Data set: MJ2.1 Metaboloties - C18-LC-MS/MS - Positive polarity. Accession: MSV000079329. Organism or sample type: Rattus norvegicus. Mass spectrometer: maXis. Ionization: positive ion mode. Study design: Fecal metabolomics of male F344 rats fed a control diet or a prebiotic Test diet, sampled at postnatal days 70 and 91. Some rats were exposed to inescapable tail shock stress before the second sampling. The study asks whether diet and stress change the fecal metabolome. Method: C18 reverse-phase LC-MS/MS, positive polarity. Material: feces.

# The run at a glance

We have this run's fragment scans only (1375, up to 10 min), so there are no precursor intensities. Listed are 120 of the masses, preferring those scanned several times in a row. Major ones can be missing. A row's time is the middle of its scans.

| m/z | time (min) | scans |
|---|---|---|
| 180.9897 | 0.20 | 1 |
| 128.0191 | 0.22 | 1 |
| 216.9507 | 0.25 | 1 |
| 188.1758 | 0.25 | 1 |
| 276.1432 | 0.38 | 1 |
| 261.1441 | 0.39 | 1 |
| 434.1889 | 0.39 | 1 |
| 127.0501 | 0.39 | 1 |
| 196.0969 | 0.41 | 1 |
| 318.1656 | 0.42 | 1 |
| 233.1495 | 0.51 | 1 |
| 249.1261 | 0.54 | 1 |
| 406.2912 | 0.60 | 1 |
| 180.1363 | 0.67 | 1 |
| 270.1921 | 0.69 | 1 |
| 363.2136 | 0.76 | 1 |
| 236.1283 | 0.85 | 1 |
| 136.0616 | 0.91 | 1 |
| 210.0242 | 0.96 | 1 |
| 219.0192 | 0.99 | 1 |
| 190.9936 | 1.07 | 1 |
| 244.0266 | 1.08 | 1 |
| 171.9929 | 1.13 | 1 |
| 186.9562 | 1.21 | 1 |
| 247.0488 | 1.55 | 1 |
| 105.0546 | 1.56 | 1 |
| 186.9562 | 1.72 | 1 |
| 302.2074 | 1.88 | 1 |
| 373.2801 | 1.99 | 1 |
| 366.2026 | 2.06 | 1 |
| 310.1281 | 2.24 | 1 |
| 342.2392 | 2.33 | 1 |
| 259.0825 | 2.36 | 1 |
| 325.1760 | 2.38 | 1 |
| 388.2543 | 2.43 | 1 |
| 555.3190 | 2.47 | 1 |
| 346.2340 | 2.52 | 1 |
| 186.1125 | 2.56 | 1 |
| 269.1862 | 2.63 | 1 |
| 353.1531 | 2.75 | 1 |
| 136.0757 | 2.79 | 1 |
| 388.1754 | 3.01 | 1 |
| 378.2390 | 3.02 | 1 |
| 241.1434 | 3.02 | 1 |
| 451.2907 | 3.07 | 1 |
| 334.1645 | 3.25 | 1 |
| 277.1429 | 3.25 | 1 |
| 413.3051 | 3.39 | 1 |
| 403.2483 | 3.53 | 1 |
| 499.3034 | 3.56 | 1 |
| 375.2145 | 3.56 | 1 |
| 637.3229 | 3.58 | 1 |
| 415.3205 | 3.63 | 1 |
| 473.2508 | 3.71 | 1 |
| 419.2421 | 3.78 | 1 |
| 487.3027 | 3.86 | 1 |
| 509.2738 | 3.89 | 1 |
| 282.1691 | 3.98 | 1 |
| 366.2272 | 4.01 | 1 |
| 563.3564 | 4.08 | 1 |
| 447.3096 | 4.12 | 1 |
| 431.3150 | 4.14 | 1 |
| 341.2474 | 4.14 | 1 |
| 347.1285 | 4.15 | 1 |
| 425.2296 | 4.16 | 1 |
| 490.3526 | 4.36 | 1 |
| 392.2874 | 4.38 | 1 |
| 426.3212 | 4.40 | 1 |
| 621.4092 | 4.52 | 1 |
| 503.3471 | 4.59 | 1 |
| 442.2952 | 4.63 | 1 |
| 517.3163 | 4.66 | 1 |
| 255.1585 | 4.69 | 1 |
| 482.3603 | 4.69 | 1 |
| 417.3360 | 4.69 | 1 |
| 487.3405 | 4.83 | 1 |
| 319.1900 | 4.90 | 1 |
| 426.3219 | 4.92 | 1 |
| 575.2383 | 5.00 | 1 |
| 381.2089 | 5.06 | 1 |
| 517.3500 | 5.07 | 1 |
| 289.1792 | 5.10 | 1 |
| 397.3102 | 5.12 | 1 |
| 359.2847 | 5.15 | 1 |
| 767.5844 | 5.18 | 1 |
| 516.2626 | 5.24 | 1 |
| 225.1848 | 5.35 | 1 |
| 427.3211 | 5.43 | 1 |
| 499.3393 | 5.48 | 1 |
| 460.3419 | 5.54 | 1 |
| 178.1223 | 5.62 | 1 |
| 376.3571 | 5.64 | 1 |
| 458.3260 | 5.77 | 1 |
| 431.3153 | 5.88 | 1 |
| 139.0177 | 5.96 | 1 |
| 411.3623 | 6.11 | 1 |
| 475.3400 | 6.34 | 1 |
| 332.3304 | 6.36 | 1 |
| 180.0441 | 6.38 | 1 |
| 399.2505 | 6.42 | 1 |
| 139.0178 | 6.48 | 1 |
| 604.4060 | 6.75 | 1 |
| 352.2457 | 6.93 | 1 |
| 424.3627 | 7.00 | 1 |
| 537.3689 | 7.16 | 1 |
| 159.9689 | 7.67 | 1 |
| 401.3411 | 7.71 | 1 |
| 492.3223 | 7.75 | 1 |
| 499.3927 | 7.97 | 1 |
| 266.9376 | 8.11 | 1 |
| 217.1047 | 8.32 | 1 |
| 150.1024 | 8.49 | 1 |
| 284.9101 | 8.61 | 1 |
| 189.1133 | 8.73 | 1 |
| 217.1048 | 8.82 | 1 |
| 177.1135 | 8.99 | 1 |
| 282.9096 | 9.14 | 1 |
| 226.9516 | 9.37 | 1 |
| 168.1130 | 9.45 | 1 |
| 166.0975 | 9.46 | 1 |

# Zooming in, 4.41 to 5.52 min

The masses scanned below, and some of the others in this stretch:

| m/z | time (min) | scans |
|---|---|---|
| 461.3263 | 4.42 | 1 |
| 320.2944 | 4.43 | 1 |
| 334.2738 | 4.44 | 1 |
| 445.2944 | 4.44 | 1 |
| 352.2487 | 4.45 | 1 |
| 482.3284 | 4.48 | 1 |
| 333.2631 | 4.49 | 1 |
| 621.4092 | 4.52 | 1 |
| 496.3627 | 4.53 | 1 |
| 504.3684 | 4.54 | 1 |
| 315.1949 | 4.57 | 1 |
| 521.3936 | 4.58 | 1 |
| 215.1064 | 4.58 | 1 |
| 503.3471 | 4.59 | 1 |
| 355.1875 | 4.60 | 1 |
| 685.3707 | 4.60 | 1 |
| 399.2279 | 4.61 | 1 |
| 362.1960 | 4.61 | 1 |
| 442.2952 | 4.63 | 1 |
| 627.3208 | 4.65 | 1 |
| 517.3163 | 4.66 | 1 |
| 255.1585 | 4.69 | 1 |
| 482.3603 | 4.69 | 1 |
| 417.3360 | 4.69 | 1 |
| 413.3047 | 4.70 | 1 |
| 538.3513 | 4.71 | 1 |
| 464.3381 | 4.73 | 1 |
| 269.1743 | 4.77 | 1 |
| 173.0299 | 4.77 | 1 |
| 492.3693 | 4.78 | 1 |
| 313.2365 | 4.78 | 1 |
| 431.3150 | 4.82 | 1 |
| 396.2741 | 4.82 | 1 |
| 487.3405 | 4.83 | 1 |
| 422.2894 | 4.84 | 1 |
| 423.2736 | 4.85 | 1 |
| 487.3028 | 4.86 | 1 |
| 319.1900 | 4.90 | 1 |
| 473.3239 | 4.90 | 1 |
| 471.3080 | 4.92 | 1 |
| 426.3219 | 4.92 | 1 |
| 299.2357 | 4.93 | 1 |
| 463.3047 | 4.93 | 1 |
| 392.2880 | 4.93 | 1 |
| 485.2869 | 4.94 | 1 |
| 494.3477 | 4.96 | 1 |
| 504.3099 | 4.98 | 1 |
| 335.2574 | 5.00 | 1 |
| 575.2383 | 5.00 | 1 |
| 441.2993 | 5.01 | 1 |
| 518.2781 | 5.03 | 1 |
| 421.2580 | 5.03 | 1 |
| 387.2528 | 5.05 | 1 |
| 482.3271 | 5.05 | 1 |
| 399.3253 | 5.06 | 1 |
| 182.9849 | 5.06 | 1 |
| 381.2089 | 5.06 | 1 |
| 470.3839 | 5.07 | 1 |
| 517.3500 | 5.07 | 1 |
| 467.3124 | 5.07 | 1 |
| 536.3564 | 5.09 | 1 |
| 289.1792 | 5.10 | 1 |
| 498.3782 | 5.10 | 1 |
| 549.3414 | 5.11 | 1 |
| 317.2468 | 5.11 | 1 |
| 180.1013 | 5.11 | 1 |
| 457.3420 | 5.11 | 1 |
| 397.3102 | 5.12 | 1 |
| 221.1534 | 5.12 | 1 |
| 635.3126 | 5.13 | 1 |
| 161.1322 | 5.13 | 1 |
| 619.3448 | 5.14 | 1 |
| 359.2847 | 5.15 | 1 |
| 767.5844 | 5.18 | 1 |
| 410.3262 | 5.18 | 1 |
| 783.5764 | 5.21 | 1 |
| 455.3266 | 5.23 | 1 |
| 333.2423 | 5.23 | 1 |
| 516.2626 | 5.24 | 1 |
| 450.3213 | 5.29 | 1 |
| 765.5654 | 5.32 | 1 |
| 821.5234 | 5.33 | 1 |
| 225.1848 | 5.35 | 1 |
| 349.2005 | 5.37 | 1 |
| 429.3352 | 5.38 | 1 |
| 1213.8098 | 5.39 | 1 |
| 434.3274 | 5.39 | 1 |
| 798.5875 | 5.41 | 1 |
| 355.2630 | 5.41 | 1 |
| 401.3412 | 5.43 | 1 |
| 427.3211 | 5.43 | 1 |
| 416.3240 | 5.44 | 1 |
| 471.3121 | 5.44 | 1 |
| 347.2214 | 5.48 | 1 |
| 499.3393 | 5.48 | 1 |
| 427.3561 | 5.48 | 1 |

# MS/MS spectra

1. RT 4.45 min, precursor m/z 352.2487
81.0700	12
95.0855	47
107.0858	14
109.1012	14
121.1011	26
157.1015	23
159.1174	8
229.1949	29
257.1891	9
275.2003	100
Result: Likely formula C20H30O4 ([M+NH4]+, ion C20H34NO4+). Confidence 0.93.
Peaks:
275.2003 C18H27O2+ loss of C2H7NO2
257.1891 C18H25O+
229.1949 C17H25+
159.1174 C12H15+
157.1015 C12H13+
121.1011 C9H13+
109.1012 C8H13+
107.0858 C8H11+
95.0855 C7H11+
81.0700 C6H9+

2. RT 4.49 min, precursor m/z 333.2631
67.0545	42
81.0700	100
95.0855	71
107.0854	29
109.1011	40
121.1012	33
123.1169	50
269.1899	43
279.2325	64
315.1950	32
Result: Likely formula C18H36O5 ([M+H]+, ion C18H37O5+). Confidence 0.96. Likely class: Fatty Acyls.
Peaks:
279.2325 C18H31O2+ loss of 3 H2O
123.1169 C9H15+
121.1012 C9H13+
109.1011 C8H13+
107.0854 C8H11+
95.0855 C7H11+
81.0700 C6H9+
67.0545 C5H7+

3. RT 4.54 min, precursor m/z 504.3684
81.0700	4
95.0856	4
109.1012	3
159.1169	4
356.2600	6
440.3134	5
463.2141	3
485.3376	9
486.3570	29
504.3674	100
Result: The ion is C30H50NO5+. Another ion of the same compound would help confirm this. Confidence 0.93.
Peaks:
504.3674 C30H50NO5+ (precursor)
486.3570 C30H48NO4+ loss of H2O
356.2600 C23H34NO2+
159.1169 C12H15+
109.1012 C8H13+
95.0856 C7H11+
81.0700 C6H9+

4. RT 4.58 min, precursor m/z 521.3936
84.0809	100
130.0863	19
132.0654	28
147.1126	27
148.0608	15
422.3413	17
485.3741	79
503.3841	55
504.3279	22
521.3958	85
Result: Likely formula C30H52N2O5 ([M+H]+, ion C30H53N2O5+). Confidence 0.92. Likely class: Steroids and steroid derivatives.
Peaks:
521.3958 C30H53N2O5+ (precursor)
503.3841 C30H51N2O4+ loss of H2O
485.3741 C30H49N2O3+ loss of 2 H2O
422.3413 C29H44NO+
148.0608 C5H10NO4+
147.1126 C6H15N2O2+
132.0654 C5H10NO3+
130.0863 C6H12NO2+
84.0809 C5H10N+

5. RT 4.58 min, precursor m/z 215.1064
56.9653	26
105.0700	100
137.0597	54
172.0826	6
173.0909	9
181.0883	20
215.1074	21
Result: Likely formula C14H14O2 ([M+H]+, ion C14H15O2+). Confidence 0.96. Likely class: Stilbenes.
Peaks:
215.1074 C14H15O2+ (precursor)
137.0597 C8H9O2+ loss of C6H6
105.0700 C8H9+

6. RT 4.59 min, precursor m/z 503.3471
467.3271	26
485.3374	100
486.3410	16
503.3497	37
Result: Ion C29H47N2O5+; neutral C29H46N2O5, RDBE 8; structure open.
Peaks:
503.3497 C29H47N2O5+ (precursor)
485.3374 C29H45N2O4+ loss of H2O
467.3271 C29H43N2O3+ loss of 2 H2O

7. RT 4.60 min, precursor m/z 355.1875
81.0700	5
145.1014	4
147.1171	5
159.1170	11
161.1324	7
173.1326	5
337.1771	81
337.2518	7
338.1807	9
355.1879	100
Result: Likely formula C20H28O4 ([M+Na]+, ion C20H28NaO4+). Confidence 0.97. Likely class: Prenol lipids.
Peaks:
355.1879 C20H28NaO4+ (precursor)
337.1771 C20H26NaO3+ loss of H2O
173.1326 C13H17+
161.1324 C12H17+
159.1170 C12H15+
147.1171 C11H15+
145.1014 C11H13+
81.0700 C6H9+

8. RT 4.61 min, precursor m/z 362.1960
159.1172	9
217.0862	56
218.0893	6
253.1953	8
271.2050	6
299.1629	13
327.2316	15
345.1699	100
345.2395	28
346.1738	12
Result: Likely formula C20H24O5 ([M+NH4]+, ion C20H28NO5+). Confidence 0.99.
Peaks:
345.1699 C20H25O5+ loss of NH3
299.1629 C19H23O3+ loss of CH5NO2
271.2050 C19H27O+ loss of CHNO4
253.1953 C19H25+
217.0862 C13H13O3+
159.1172 C12H15+

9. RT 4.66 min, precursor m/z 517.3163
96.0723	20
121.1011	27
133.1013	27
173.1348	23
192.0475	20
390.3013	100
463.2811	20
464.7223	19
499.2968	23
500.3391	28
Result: By mass alone: 133.1013 C10H13+, 121.1011 C9H13+.

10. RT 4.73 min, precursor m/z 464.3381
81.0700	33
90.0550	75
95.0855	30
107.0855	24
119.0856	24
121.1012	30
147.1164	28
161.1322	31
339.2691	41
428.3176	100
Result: [M+H]+ of C27H45NO5. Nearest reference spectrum Ala-DCA, CC(NC(=O)CCC(C)C1CCC2C3CCC4CC(O)CCC4(C)C3CC(O)C12C)C(=O)O; the fit is partial, so an isomer is as likely. Alternative with the same formula: Alanine conjugated chenodeoxycholic acid (CC(NC(=O)CCC(C)C1CCC2C3C(O)CC4CC(O)CCC4(C)C3CCC12C)C(=O)O).
Peaks:
428.3176 C27H42NO3+ loss of 2 H2O
339.2691 C24H35O+
161.1322 C12H17+
147.1164 C11H15+
121.1012 C9H13+
119.0856 C9H11+
107.0855 C8H11+
95.0855 C7H11+
90.0550 C3H8NO2+
81.0700 C6H9+

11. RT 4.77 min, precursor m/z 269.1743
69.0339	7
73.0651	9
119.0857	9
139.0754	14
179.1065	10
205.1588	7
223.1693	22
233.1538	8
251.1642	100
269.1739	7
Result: Likely formula C15H24O4 ([M+H]+, ion C15H25O4+). Confidence 0.89.
Peaks:
269.1739 C15H25O4+ (precursor)
251.1642 C15H23O3+ loss of H2O
233.1538 C15H21O2+ loss of 2 H2O
223.1693 C14H23O2+ loss of CH2O2
205.1588 C14H21O+ loss of CH2O2 + H2O
179.1065 C11H15O2+ loss of C4H10O2
139.0754 C8H11O2+
119.0857 C9H11+
73.0651 C4H9O+
69.0339 C4H5O+

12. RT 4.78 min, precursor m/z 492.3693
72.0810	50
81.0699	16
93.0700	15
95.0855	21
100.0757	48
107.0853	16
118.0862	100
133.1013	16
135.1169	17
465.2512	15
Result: Tentative composition C29H50NO5+. Confidence 0.88.
Peaks:
135.1169 C10H15+
133.1013 C10H13+
118.0862 C5H12NO2+
107.0853 C8H11+
100.0757 C5H10NO+
95.0855 C7H11+
93.0700 C7H9+
81.0699 C6H9+
72.0810 C4H10N+

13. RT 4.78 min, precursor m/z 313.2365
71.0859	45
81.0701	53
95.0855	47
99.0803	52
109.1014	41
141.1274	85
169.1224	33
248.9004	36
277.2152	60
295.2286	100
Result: The ion is C18H33O4+. Confidence 1.00.
Peaks:
277.2152 C18H29O2+ loss of 2 H2O
169.1224 C10H17O2+
141.1274 C9H17O+
109.1014 C8H13+
99.0803 C6H11O+
95.0855 C7H11+
81.0701 C6H9+
71.0859 C5H11+

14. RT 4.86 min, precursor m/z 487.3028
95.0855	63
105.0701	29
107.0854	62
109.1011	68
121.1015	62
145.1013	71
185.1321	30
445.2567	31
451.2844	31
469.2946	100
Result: Likely formula C27H44O6 ([M+Na]+, ion C27H44NaO6+). Confidence 0.94.
Peaks:
469.2946 C27H42NaO5+ loss of H2O
445.2567 C24H38NaO6+ loss of C3H6
185.1321 C14H17+
145.1013 C11H13+
121.1015 C9H13+
109.1011 C8H13+
107.0854 C8H11+
105.0701 C8H9+
95.0855 C7H11+
Possible structures for C27H44O6 [M+Na]+ (probability):
10% Ecdysone, CC(C(O)CCC(C)(C)O)C1CCC2(O)C3=CC(=O)C4CC(O)C(O)CC4(C)C3CCC12C
3% Ponasterone A, CC(C)CCC(O)C(C)(O)C1CCC2(O)C3=CC(=O)C4CC(O)C(O)CC4(C)C3CCC12C
87% other

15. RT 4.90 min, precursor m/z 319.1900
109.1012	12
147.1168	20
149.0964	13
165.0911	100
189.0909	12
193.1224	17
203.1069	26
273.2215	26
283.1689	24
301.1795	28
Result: The ion is C19H27O4+. Confidence 1.00.
Peaks:
301.1795 C19H25O3+ loss of H2O
283.1689 C19H23O2+ loss of 2 H2O
203.1069 C13H15O2+
193.1224 C12H17O2+
189.0909 C12H13O2+
165.0911 C10H13O2+
149.0964 C10H13O+
147.1168 C11H15+
109.1012 C8H13+

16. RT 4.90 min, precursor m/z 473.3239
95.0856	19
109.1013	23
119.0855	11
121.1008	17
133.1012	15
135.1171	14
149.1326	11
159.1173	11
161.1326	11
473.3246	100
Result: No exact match. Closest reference: Asiatic Acid, CC1CCC2(C(=O)O)CCC3(C)C(=CCC4C5(C)CC(O)C(O)C(C)(CO)C5CCC43C)C2C1C ([M+H-H2O]+ 471.3469), shifted by +1.9793 (+O -CH2). That gives C29H45O5+. Treat the relationship as a lead only.
Peaks:
473.3246 C29H45O5+ (precursor)
161.1326 C12H17+
159.1173 C12H15+
149.1326 C11H17+
135.1171 C10H15+
133.1012 C10H13+
121.1008 C9H13+
119.0855 C9H11+
109.1013 C8H13+
95.0856 C7H11+

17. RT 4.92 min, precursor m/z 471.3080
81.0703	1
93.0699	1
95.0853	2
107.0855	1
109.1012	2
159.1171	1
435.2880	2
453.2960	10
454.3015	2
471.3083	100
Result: The ion is C27H44NaO5+. Another ion of the same compound would help confirm this. Confidence 0.94.
Peaks:
471.3083 C27H44NaO5+ (precursor)
453.2960 C27H42NaO4+ loss of H2O
159.1171 C12H15+
109.1012 C8H13+
107.0855 C8H11+
95.0853 C7H11+
93.0699 C7H9+
81.0703 C6H9+

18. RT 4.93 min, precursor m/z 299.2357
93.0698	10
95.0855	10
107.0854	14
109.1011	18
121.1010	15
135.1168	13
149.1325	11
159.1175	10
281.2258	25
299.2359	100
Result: The ion is C21H31O+. Confidence 1.00. Likely class: Steroids and steroid derivatives.
Peaks:
299.2359 C21H31O+ (precursor)
281.2258 C21H29+ loss of H2O
159.1175 C12H15+
149.1325 C11H17+
135.1168 C10H15+
121.1010 C9H13+
109.1011 C8H13+
107.0854 C8H11+
95.0855 C7H11+
93.0698 C7H9+
Possible structures for C21H32O2 [M+H-H2O]+ (probability):
20% 5beta-pregnan-3,20-dione, CC(=O)C1CCC2C3CCC4CC(=O)CCC4(C)C3CCC12C
4% C=C1CCC2C3CCC4CC(C)(O)CCC4(C=O)C3CCC12C
76% other

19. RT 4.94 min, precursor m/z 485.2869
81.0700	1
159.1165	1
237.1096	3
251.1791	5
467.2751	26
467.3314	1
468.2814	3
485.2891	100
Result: Likely formula C27H42O6 ([M+Na]+, ion C27H42NaO6+). Confidence 0.95. Likely class: Steroids and steroid derivatives.
Peaks:
485.2891 C27H42NaO6+ (precursor)
467.2751 C27H40NaO5+ loss of H2O
251.1791 C19H23+
237.1096 C11H18NaO4+
159.1165 C12H15+
81.0700 C6H9+

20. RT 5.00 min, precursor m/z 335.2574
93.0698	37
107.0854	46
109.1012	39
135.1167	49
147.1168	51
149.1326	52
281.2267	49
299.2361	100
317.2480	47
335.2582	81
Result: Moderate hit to 11-Keto-pregnanediol, CC(O)C1CCC2C3CCC4CC(O)CCC4(C)C3C(=O)CC12C; C21H34O3 as [M+H]+. The formula is firmer than the structure.
Peaks:
335.2582 C21H35O3+ (precursor)
317.2480 C21H33O2+ loss of H2O
299.2361 C21H31O+ loss of 2 H2O
281.2267 C21H29+ loss of 3 H2O
149.1326 C11H17+
147.1168 C11H15+
135.1167 C10H15+
109.1012 C8H13+
107.0854 C8H11+

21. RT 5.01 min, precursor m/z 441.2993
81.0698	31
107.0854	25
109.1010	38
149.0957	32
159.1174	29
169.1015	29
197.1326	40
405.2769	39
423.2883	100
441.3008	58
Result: The ion is C28H41O4+. Confidence 0.96.
Peaks:
441.3008 C28H41O4+ (precursor)
423.2883 C28H39O3+ loss of H2O
197.1326 C15H17+
169.1015 C13H13+
159.1174 C12H15+
149.0957 C10H13O+
109.1010 C8H13+
107.0854 C8H11+
81.0698 C6H9+

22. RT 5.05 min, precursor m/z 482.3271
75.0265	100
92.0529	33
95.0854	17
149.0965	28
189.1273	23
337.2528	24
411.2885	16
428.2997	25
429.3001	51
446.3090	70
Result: Tentative composition C27H48NO4S+. This scan alone may not settle the call. Confidence 0.67.
Peaks:
446.3090 C27H44NO2S+ loss of 2 H2O
428.2997 C27H42NOS+ loss of 3 H2O
337.2528 C24H33O+
189.1273 C13H17O+
149.0965 C10H13O+
95.0854 C7H11+
92.0529 C3H10NS+
75.0265 C3H7S+
Possible structures for C27H47NO4S [M+H]+ (probability):
28% CSCCNC(=O)CCC(C)C1CCC2C3C(O)CC4CC(O)CCC4(C)C3CC(O)C12C
9% CSCCNC(=O)CCC(C)C1CCC2C3C(O)C(O)C4CC(O)CCC4(C)C3CCC12C
63% other

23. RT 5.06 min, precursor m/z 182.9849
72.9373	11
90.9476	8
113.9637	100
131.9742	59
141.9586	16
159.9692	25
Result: Reads as inorganic or metal-containing ion. Confidence 0.80.

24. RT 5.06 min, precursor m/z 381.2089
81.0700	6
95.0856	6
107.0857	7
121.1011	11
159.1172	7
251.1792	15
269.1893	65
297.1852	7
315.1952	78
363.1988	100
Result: Tentative composition C21H33O4S+. Confidence 0.54.
Peaks:
363.1988 C21H31O3S+ loss of H2O
315.1952 C20H27O3+
297.1852 C20H25O2+
269.1893 C19H25O+
251.1792 C19H23+
159.1172 C12H15+
121.1011 C9H13+
107.0857 C8H11+
95.0856 C7H11+
81.0700 C6H9+

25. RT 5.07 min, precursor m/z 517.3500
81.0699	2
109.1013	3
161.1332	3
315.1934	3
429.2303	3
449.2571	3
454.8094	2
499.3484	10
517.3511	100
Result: Tentative composition C29H50NaO6+. Another ion of the same compound would help confirm this.

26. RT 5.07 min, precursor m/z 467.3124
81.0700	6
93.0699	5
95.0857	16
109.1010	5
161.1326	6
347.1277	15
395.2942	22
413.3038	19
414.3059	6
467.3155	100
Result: Tentative composition C28H44NaO4+. Confidence 0.53.
Peaks:
467.3155 C28H44NaO4+ (precursor)
395.2942 C27H39O2+
161.1326 C12H17+
109.1010 C8H13+
95.0857 C7H11+
93.0699 C7H9+
81.0700 C6H9+

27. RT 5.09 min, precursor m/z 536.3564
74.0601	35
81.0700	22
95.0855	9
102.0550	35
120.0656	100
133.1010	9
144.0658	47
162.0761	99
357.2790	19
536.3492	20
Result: [M+H]+ of C30H49NO7; best candidate, uncertain: CC(=O)OC(C)C(NC1CCC2(C)C(C1)CC(O)C1C2CCC2(C)C(C(C)CCC(=O)O)CCC12)C(=O)O. Confidence 0.56. Likely class: Steroids and steroid derivatives.
Peaks:
357.2790 C24H37O2+
162.0761 C6H12NO4+
144.0658 C6H10NO3+
133.1010 C10H13+
120.0656 C4H10NO3+
102.0550 C4H8NO2+
95.0855 C7H11+
81.0700 C6H9+
74.0601 C3H8NO+
Possible structures for C30H49NO7 [M+H]+ (probability):
56% CC(=O)OC(C)C(NC1CCC2(C)C(C1)CC(O)C1C2CCC2(C)C(C(C)CCC(=O)O)CCC12)C(=O)O
44% other

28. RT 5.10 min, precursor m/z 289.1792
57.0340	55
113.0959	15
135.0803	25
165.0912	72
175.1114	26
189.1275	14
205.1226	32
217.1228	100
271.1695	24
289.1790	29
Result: The ion is C18H25O3+. Confidence 0.99.
Peaks:
289.1790 C18H25O3+ (precursor)
271.1695 C18H23O2+ loss of H2O
217.1228 C14H17O2+ loss of C4H8O
205.1226 C13H17O2+ loss of C5H8O
189.1275 C13H17O+
175.1114 C12H15O+
165.0912 C10H13O2+
135.0803 C9H11O+
113.0959 C7H13O+
57.0340 C3H5O+

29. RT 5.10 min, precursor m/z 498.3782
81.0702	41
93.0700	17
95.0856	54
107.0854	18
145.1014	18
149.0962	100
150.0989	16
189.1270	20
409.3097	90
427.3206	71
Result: Likely formula C28H48O6 ([M+NH4]+, ion C28H52NO6+). Confidence 0.80.
Peaks:
427.3206 C28H43O3+
409.3097 C28H41O2+
189.1270 C13H17O+
149.0962 C10H13O+
145.1014 C11H13+
107.0854 C8H11+
95.0856 C7H11+
93.0700 C7H9+
81.0702 C6H9+

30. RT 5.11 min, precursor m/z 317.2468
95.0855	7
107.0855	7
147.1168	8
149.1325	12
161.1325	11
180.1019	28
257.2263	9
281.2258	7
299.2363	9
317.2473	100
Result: The ion is C21H33O2+. Confidence 0.99.
Peaks:
317.2473 C21H33O2+ (precursor)
299.2363 C21H31O+ loss of H2O
281.2258 C21H29+ loss of 2 H2O
257.2263 C19H29+ loss of C2H4O2
161.1325 C12H17+
149.1325 C11H17+
147.1168 C11H15+
107.0855 C8H11+
95.0855 C7H11+

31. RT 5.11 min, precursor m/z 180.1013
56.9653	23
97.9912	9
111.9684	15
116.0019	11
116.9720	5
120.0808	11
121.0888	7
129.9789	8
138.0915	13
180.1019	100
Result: The ion is C10H14NO2+.

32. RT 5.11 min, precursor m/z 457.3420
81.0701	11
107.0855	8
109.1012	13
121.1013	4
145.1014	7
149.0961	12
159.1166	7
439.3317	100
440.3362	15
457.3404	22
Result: Likely formula C28H44N2O3 ([M+H]+, ion C28H45N2O3+). Confidence 0.86.
Peaks:
457.3404 C28H45N2O3+ (precursor)
439.3317 C28H43N2O2+ loss of H2O
159.1166 C12H15+
149.0961 C10H13O+
145.1014 C11H13+
121.1013 C9H13+
109.1012 C8H13+
107.0855 C8H11+
81.0701 C6H9+

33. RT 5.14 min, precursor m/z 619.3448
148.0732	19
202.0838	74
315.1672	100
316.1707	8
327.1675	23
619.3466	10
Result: [M+Na]+ of C33H48N4O6, probably Stercobilinogen, CCC1C(=O)NC(Cc2[nH]c(Cc3[nH]c(CC4NC(=O)C(C)C4CC)c(C)c3CCC(=O)O)c(CCC(=O)O)c2C)C1C. Confidence 0.77.
Peaks:
619.3466 C33H48N4NaO6+ (precursor)
202.0838 C10H13NNaO2+
148.0732 C7H11NNaO+
Possible structures for C33H48N4O6 [M+Na]+ (probability):
77% Stercobilinogen, CCC1C(=O)NC(Cc2[nH]c(Cc3[nH]c(CC4NC(=O)C(C)C4CC)c(C)c3CCC(=O)O)c(CCC(=O)O)c2C)C1C
23% other

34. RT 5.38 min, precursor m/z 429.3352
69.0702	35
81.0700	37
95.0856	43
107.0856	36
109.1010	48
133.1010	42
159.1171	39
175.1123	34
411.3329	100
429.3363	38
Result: The ion is C28H45O3+. Confidence 1.00.
Peaks:
429.3363 C28H45O3+ (precursor)
175.1123 C12H15O+
159.1171 C12H15+
133.1010 C10H13+
109.1010 C8H13+
107.0856 C8H11+
95.0856 C7H11+
81.0700 C6H9+
69.0702 C5H9+

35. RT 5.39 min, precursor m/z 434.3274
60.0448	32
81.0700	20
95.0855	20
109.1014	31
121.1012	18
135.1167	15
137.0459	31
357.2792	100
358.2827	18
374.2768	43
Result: Tentative composition C26H44NO4+. Another ion of the same compound would help confirm this. Confidence 0.58.
Peaks:
357.2792 C24H37O2+ loss of C2H7NO2
135.1167 C10H15+
121.1012 C9H13+
109.1014 C8H13+
95.0855 C7H11+
81.0700 C6H9+
60.0448 C2H6NO+

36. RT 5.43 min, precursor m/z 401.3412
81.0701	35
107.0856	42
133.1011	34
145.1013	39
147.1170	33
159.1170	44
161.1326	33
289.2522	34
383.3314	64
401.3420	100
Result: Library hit: 5beta-Cholestane-3alpha,7alpha,12alpha,26-tetrol; C27H48O4; [M+H-2H2O]+; CC(CO)CCCC(C)C1CCC2C3C(O)CC4CC(O)CCC4(C)C3CC(O)C12C. Belongs to Steroids and steroid derivatives.
Peaks:
401.3420 C27H45O2+ (precursor)
383.3314 C27H43O+ loss of H2O
289.2522 C20H33O+
161.1326 C12H17+
159.1170 C12H15+
147.1170 C11H15+
145.1013 C11H13+
133.1011 C10H13+
107.0856 C8H11+

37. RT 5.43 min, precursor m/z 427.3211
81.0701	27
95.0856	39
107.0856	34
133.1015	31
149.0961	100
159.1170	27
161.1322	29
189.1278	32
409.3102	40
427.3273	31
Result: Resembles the [M+H-H2O]+ spectrum of 9-acetyl-17-hydroxy-10,14-dimethyl-20-oxahexacyclo[11.9.0.0<2,10>.0<4,9>.0<14, 19>.0<19,21>]docosane (CC(=O)C12CCCCC1CC1C3CC4OC45CC(O)CCC5(C)C3CCC12C, m/z 369.2788); the precursor differs by +C3H6O. That gives C28H43O3+. The formula is firmer than the structure.
Peaks:
409.3102 C28H41O2+ loss of H2O
189.1278 C13H17O+
161.1322 C12H17+
159.1170 C12H15+
149.0961 C10H13O+
133.1015 C10H13+
107.0856 C8H11+
95.0856 C7H11+
81.0701 C6H9+

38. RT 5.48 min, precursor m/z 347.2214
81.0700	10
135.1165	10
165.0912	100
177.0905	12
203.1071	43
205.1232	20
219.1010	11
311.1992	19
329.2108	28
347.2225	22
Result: Likely formula C21H30O4 ([M+H]+, ion C21H31O4+). Confidence 0.91.
Peaks:
347.2225 C21H31O4+ (precursor)
329.2108 C21H29O3+ loss of H2O
219.1010 C13H15O3+
205.1232 C13H17O2+
203.1071 C13H15O2+
177.0905 C11H13O2+
165.0912 C10H13O2+
135.1165 C10H15+
81.0700 C6H9+
Possible structures for C21H30O4 [M+H]+ (probability):
13% Cc1c(C)c2c(c(C)c1O)C=CC(C)(CCCC(C)CCC(=O)O)O2 (in silico)
87% other

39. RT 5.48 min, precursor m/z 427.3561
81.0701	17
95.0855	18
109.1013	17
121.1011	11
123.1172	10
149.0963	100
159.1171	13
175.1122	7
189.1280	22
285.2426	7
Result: The ion is C29H47O2+. Confidence 0.99.
Peaks:
189.1280 C13H17O+
175.1122 C12H15O+
159.1171 C12H15+
149.0963 C10H13O+
123.1172 C9H15+
121.1011 C9H13+
109.1013 C8H13+
95.0855 C7H11+
81.0701 C6H9+

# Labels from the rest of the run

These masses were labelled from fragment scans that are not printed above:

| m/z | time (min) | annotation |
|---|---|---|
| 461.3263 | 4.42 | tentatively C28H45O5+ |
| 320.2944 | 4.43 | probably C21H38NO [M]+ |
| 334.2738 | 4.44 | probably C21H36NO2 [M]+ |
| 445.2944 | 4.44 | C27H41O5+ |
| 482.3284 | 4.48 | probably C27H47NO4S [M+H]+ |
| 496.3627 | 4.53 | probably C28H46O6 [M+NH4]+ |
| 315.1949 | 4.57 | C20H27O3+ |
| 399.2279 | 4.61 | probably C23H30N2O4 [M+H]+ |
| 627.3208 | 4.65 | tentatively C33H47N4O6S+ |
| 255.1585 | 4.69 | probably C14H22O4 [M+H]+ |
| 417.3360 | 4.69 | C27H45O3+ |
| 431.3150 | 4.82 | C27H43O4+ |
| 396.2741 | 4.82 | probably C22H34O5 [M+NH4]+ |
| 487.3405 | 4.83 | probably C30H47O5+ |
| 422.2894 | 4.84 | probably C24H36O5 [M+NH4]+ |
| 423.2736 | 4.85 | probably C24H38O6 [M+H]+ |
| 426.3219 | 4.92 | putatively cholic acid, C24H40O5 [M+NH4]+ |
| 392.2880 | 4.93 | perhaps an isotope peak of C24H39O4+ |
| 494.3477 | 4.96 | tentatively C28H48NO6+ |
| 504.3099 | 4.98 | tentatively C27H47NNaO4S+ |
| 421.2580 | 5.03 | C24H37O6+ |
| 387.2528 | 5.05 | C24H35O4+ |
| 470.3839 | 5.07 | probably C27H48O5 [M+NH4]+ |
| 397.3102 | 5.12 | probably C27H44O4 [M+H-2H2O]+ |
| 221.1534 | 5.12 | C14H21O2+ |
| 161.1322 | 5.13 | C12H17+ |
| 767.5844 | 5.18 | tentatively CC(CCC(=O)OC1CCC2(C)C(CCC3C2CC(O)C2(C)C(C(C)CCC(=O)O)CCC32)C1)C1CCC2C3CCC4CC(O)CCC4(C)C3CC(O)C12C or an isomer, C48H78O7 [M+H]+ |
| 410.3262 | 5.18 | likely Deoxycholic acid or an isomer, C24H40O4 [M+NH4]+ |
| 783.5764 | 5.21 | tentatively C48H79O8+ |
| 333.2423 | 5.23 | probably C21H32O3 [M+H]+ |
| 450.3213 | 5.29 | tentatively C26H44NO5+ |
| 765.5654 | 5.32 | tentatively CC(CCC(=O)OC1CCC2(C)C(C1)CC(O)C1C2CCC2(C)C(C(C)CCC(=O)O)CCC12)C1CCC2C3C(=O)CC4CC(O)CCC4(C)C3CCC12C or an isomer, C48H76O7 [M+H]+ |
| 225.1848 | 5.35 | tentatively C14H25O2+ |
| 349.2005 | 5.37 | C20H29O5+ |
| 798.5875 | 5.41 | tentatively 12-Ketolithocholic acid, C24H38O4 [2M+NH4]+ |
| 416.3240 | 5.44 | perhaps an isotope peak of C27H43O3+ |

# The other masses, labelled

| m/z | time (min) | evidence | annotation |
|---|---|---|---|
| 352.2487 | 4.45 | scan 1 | probably C20H30O4 [M+NH4]+ |
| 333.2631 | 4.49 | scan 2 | probably C18H36O5 [M+H]+ |
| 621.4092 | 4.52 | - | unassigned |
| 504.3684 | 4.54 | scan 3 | probably C30H50NO5+ |
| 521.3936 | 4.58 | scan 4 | probably C30H52N2O5 [M+H]+ |
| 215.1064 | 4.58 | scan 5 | probably C14H14O2 [M+H]+ |
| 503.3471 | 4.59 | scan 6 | C29H47N2O5+ |
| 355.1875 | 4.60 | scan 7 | probably C20H28O4 [M+Na]+ |
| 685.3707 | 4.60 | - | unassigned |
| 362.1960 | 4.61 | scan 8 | probably C20H24O5 [M+NH4]+ |
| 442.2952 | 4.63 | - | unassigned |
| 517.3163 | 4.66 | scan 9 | unassigned |
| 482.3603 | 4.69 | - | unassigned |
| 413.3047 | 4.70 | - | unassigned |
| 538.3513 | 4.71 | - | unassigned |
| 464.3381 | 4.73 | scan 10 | tentatively Ala-DCA or an isomer, C27H45NO5 [M+H]+ |
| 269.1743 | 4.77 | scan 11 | probably C15H24O4 [M+H]+ |
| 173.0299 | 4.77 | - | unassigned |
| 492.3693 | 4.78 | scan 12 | tentatively C29H50NO5+ |
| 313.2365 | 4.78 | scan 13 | C18H33O4+ |
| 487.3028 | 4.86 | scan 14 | probably C27H44O6 [M+Na]+ |
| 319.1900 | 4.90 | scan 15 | C19H27O4+ |
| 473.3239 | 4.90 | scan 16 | C29H45O5+ |
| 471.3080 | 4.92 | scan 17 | probably C27H44NaO5+ |
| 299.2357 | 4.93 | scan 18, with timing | probably [M+H-2H2O]+ of the molecule that gives 335.2574 (tentatively 11-Keto-pregnanediol or an isomer) |
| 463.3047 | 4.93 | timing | probably [M+H]+ of the molecule that gives 485.2869 (C27H42O6) |
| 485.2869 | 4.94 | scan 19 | probably C27H42O6 [M+Na]+ |
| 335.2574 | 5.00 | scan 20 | tentatively 11-Keto-pregnanediol or an isomer, C21H34O3 [M+H]+ |
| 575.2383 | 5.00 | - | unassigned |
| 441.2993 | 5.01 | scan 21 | C28H41O4+ |
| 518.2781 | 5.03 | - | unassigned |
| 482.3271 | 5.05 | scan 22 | tentatively C27H48NO4S+ |
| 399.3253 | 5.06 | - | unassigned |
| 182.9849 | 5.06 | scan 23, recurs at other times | probably an inorganic or metal-containing ion (perhaps background, or a peak's tail) |
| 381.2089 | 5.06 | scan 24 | tentatively C21H33O4S+ |
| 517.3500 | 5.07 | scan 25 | tentatively C29H50NaO6+ |
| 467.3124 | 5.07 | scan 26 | tentatively C28H44NaO4+ |
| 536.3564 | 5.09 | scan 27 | tentatively CC(=O)OC(C)C(NC1CCC2(C)C(C1)CC(O)C1C2CCC2(C)C(C(C)CCC(=O)O)CCC12)C(=O)O, C30H49NO7 [M+H]+ |
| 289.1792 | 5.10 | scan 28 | C18H25O3+ |
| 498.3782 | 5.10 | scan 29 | probably C28H48O6 [M+NH4]+ |
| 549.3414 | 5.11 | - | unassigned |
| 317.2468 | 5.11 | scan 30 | C21H33O2+ |
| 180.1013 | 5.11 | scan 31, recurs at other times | probably C10H14NO2+ (perhaps background, or a peak's tail) |
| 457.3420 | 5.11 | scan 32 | probably C28H44N2O3 [M+H]+ |
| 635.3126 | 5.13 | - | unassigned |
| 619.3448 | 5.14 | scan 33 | likely Stercobilinogen, C33H48N4O6 [M+Na]+ |
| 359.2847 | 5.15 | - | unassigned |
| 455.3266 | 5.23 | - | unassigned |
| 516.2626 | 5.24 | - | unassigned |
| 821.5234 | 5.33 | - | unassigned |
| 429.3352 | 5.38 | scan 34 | C28H45O3+ |
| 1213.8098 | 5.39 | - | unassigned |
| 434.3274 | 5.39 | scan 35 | tentatively C26H44NO4+ |
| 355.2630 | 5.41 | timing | probably [M+H-2H2O]+ of the molecule that gives 798.5875 (tentatively 12-Ketolithocholic acid) |
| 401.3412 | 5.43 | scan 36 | putatively 5beta-Cholestane-3alpha,7alpha,12alpha,26-tetrol, C27H48O4 [M+H-2H2O]+ |
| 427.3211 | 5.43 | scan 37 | C28H43O3+ |
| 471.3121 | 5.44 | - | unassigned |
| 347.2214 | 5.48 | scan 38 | probably C21H30O4 [M+H]+ |
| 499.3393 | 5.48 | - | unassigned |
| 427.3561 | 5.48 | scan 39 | C29H47O2+ |

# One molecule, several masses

- At 4.94 min, 2 masses probably come from one molecule, C27H42O6: 485.2869 [M+Na]+ and 463.3047 [M+H]+.
- At 5.00 min, 2 masses probably come from one molecule, tentatively 11-Keto-pregnanediol or an isomer (C21H34O3): 335.2574 [M+H]+ and 299.2357 [M+H-2H2O]+.
- At 5.41 min, 2 masses probably come from one molecule, tentatively 12-Ketolithocholic acid (C24H38O4): 798.5875 [2M+NH4]+ and 355.2630 [M+H-2H2O]+.